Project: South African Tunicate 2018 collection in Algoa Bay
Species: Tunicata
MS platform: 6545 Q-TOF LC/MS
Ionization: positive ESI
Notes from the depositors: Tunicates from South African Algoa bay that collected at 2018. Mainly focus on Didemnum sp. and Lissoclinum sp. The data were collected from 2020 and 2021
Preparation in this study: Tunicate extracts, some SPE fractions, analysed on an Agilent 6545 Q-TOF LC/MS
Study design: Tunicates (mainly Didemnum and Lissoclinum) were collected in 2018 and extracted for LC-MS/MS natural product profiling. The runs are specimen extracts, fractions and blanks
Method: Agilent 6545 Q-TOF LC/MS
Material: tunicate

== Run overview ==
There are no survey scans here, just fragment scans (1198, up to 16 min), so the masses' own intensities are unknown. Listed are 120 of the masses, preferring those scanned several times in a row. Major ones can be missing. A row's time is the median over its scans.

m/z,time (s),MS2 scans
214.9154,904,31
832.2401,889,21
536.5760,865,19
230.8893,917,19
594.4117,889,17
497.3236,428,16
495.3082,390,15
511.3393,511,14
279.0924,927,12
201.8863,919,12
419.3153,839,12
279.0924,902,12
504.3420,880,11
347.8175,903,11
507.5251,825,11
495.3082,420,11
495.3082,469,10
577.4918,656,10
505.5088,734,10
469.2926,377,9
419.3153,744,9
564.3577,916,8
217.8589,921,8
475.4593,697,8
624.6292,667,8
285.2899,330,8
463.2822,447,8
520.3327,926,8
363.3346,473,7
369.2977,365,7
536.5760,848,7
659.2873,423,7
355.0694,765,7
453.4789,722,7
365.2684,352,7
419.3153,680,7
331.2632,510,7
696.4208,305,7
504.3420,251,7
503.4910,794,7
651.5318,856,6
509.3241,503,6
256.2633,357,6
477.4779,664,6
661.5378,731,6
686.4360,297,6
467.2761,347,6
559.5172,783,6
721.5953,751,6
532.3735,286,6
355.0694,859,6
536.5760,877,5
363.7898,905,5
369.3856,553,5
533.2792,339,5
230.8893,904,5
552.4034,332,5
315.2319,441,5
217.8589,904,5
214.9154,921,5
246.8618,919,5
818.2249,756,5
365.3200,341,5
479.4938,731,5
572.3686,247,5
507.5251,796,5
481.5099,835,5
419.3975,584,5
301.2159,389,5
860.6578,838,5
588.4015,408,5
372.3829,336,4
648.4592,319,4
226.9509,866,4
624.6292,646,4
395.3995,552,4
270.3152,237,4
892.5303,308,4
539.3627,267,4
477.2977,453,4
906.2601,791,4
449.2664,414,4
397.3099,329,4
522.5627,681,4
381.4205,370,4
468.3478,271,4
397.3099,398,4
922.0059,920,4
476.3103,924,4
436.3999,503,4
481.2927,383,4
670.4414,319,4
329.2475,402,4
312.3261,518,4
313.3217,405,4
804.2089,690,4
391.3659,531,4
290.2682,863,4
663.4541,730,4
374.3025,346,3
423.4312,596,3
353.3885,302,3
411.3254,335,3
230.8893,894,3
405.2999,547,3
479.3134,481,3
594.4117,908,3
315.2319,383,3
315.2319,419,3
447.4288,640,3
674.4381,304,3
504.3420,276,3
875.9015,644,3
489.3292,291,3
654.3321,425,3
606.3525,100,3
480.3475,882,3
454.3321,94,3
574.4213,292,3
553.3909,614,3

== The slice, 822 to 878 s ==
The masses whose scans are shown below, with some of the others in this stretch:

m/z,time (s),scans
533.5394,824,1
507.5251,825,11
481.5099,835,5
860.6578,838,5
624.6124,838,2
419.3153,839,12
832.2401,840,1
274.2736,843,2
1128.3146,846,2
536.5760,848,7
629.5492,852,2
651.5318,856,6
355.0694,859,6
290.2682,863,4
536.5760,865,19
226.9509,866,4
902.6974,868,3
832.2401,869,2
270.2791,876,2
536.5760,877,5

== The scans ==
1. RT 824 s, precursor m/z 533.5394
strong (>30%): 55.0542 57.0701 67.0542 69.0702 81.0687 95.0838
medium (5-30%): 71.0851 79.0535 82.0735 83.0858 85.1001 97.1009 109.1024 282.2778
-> Small ions: 97.1009 C7H13+, 85.1001 C6H13+, 83.0858 C6H11+, 81.0687 C6H9+, 79.0535 C6H7+, 71.0851 C5H11+, 69.0702 C5H9+, 67.0542 C5H7+, 57.0701 C4H9+, 55.0542 C4H7+. Ranked ion formulas (unconfirmed): C35H69N2O+, score 0.21. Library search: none.

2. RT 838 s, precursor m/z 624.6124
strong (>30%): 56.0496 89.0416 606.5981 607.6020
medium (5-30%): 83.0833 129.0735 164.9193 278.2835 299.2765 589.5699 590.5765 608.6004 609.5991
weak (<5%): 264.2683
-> Precursor loses H2O to 606.5981, H2O + NH3 to 589.5699. Small ions: 56.0496 C3H6N+. No confident formula. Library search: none.

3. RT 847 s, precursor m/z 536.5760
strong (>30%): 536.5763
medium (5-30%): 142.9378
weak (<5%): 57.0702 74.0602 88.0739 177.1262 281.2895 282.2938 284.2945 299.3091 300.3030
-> Best ion formula, uncertain: C36H74NO+.

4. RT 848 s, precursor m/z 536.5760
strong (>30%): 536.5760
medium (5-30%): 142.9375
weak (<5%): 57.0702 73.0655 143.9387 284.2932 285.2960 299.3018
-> Best ion formula, uncertain: C36H74NO+.

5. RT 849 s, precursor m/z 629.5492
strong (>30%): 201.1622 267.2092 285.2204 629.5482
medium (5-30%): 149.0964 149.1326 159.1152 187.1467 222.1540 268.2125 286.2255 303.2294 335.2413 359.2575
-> Best ion formula, uncertain: C41H73O4+. Confidence 0.89.
Assigned peaks: 149.1326 = C11H17+ | 159.1152 = C12H15+ | 187.1467 = C14H19+ | 201.1622 = C15H21+ | 267.2092 = C20H27+ | 285.2204 = C20H29O+ | 303.2294 = C20H31O2+ | 359.2575 = C23H35O3+ | 629.5482 = precursor

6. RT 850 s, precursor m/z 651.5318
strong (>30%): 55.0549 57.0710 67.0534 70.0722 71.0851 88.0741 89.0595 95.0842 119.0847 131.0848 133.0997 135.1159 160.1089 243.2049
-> Small ions: 135.1159 C10H15+, 133.0997 C10H13+, 131.0848 C10H11+, 119.0847 C9H11+, 95.0842 C7H11+, 89.0595 C4H9O2+, 71.0851 C5H11+, 67.0534 C5H7+. Commonly read as 89.0595 (polyethylene glycol unit), though other structures fit. No confident formula. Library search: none.

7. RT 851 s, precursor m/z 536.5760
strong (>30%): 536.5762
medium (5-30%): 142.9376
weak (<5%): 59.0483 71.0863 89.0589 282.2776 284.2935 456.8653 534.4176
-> Best ion formula, uncertain: C36H74NO+. A better scan would help confirm this.

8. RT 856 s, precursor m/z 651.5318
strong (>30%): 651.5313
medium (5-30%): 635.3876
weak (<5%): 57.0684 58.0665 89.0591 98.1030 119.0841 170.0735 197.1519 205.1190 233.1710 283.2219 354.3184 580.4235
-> Small ions: 119.0841 C9H11+, 89.0591 C4H9O2+. Commonly read as 89.0591 (polyethylene glycol unit), though other structures fit. No confident formula. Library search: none.

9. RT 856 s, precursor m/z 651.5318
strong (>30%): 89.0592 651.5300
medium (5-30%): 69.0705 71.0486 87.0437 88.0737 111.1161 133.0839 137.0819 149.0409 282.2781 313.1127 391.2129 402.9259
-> Small ions: 111.1161 C8H15+, 89.0592 C4H9O2+, 87.0437 C4H7O2+. Commonly read as 89.0592 (polyethylene glycol unit), though other structures fit. No confident formula. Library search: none.

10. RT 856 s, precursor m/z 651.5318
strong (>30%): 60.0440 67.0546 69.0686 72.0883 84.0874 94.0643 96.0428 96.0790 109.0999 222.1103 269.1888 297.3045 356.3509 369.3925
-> Small ions: 109.0999 C8H13+, 94.0643 C6H8N+, 67.0546 C5H7+, 60.0440 C2H6NO+. No confident formula. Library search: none.

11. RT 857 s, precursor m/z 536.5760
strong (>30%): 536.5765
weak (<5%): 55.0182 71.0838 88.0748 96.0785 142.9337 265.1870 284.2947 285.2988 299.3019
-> [M+H]+ of C36H73NO; a weak lead is N-octadecyloctadecanamide, CCCCCCCCCCCCCCCCCCNC(=O)CCCCCCCCCCCCCCCCC or something close to it.

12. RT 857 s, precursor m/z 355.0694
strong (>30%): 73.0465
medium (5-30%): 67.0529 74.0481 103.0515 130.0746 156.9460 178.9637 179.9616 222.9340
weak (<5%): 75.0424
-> Likely siloxane background ion. Confidence 0.95.

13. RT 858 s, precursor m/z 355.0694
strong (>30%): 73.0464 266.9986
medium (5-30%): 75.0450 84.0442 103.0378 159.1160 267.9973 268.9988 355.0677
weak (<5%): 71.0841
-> Likely siloxane background ion. Confidence 0.95.

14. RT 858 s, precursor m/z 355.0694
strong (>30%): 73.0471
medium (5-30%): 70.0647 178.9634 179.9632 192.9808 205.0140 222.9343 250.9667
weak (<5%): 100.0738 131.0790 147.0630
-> Likely siloxane background ion. Confidence 0.95.

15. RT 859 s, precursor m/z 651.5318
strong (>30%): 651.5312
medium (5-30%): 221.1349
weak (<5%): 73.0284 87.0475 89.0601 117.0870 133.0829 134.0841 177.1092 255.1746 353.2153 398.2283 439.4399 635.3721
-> Best ion formula, uncertain: C43H71O4+. A better scan would help confirm this.

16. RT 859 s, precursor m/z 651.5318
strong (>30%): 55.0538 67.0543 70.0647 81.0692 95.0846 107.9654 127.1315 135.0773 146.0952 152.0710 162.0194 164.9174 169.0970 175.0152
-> Small ions: 146.0952 C10H12N+, 95.0846 C7H11+, 81.0692 C6H9+, 70.0647 C4H8N+, 67.0543 C5H7+, 55.0538 C4H7+. Commonly read as 70.0647 (proline immonium), though other structures fit. No confident formula. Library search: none.

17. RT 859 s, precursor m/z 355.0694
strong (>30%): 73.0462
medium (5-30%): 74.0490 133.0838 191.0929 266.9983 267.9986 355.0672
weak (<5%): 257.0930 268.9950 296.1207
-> Likely siloxane background ion. Confidence 0.95.

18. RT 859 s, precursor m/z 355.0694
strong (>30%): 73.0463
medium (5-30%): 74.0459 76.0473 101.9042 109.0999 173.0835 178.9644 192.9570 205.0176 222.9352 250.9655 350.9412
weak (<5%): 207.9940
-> Likely siloxane background ion. Confidence 0.95.

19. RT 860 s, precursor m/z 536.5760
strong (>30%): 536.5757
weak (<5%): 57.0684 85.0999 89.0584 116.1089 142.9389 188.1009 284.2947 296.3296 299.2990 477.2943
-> Best ion formula, uncertain: C36H74NO+.

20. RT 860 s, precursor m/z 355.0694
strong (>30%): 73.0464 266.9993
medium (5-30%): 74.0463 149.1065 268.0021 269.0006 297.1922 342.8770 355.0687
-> Likely siloxane background ion. Confidence 0.95.

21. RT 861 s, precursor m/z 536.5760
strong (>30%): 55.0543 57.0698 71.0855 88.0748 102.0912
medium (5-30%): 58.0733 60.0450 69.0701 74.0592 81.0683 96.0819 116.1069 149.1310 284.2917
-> Best ion formula, uncertain: C36H74NO+. Confidence 0.69.
Assigned peaks: 55.0543 = C4H7+ | 57.0698 = C4H9+ | 60.0450 = C2H6NO+ | 69.0701 = C5H9+ | 71.0855 = C5H11+ | 74.0592 = C3H8NO+ | 88.0748 = C4H10NO+ | 102.0912 = C5H12NO+ | 116.1069 = C6H14NO+ | 149.1310 = C11H17+
Chance of each structure for C36H73NO [M+H]+: hexatriacontanamide, CCCCCCCCCCCCCCCCCCCCCCCCCCCCCCCCCCCC(N)=O, p=7% | N-octadecyloctadecanamide, CCCCCCCCCCCCCCCCCCNC(=O)CCCCCCCCCCCCCCCCC, p=5% | none of these, p=88%

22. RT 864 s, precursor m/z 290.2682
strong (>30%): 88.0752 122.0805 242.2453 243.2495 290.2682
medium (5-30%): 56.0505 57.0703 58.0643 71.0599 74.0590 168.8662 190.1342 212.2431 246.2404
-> [M+H]+ of C16H35NO3; a weak lead is N,N-bis(2-hydroxyethyl)dodecan-1-amine oxide, CCCCCCCCCCCC[N+]([O-])(CCO)CCO or something close to it. Confidence 0.51. Likely class: Organonitrogen compounds.
Assigned peaks: 57.0703 = C4H9+ | 58.0643 = C3H8N+ | 74.0590 = C3H8NO+ | 88.0752 = C4H10NO+ | 122.0805 = C4H12NO3+ | 242.2453 = C15H32NO+ (CH4O2 lost) | 246.2404 = C14H32NO2+ (C2H4O lost) | 290.2682 = precursor
Chance of each structure for C16H35NO3 [M+H]+: N,N-bis(2-hydroxyethyl)dodecan-1-amine oxide, CCCCCCCCCCCC[N+]([O-])(CCO)CCO, p=43% | none of these, p=57%

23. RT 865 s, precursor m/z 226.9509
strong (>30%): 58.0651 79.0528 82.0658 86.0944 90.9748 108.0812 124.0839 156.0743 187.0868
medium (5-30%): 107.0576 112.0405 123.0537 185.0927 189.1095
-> No confident formula. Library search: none.

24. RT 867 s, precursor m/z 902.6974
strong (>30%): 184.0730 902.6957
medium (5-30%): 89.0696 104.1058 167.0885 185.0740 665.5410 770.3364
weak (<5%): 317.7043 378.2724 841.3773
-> Best ion formula, uncertain: C54H97NO7P+. Confidence 0.58.
Assigned peaks: 104.1058 = C5H14NO+ | 184.0730 = C5H15NO4P+ | 902.6957 = precursor

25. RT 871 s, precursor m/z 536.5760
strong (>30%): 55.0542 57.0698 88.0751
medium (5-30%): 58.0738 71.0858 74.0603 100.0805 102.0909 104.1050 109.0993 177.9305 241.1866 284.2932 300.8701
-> Best ion formula, uncertain: C36H74NO+. Confidence 0.82.
Assigned peaks: 55.0542 = C4H7+ | 57.0698 = C4H9+ | 71.0858 = C5H11+ | 74.0603 = C3H8NO+ | 88.0751 = C4H10NO+ | 102.0909 = C5H12NO+ | 284.2932 = C18H38NO+
Chance of each structure for C36H73NO [M+H]+: N-octadecyloctadecanamide, CCCCCCCCCCCCCCCCCCNC(=O)CCCCCCCCCCCCCCCCC, p=7% | hexatriacontanamide, CCCCCCCCCCCCCCCCCCCCCCCCCCCCCCCCCCCC(N)=O, p=6% | none of these, p=87%

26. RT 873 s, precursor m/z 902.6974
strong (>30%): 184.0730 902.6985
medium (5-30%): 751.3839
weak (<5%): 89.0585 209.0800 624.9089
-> Lipid PC O-46:7 (C54H96NO7P, [M+H]+); chains and positions are not fixed. Confidence 0.93.
Assigned peaks: 184.0730 = C5H15NO4P+ | 209.0800 = C11H13O4+ | 902.6985 = precursor

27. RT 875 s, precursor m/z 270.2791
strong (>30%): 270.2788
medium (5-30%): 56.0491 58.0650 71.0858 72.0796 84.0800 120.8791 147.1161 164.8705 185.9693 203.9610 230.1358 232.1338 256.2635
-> The ion is C17H36NO+.

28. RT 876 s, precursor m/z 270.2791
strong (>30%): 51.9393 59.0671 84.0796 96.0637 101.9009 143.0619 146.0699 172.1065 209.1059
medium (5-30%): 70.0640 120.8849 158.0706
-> Best ion formula, uncertain: C17H36NO+. Much of the strong signal is not assigned to this ion.

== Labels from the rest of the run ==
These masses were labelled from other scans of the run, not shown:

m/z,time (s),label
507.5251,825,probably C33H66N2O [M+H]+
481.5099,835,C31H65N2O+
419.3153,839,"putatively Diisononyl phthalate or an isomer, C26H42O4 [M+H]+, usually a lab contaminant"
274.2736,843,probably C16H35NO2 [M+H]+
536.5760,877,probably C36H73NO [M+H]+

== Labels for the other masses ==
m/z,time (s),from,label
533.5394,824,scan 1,unlabelled
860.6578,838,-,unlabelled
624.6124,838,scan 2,unlabelled
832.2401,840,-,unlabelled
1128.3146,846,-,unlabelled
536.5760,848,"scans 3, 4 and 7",tentatively C36H74NO+
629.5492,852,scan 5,tentatively C41H73O4+
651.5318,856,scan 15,tentatively C43H71O4+
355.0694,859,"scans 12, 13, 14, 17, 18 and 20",probably a siloxane background ion
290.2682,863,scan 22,"tentatively N,N-bis(2-hydroxyethyl)dodecan-1-amine oxide or an isomer, C16H35NO3 [M+H]+, usually a lab contaminant"
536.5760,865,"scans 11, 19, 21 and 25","tentatively N-octadecyloctadecanamide or an isomer, C36H73NO [M+H]+, usually a lab contaminant"
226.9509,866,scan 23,unlabelled
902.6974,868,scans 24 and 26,"PC O-46:7, C54H96NO7P [M+H]+"
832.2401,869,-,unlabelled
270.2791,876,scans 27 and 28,probably C17H36NO+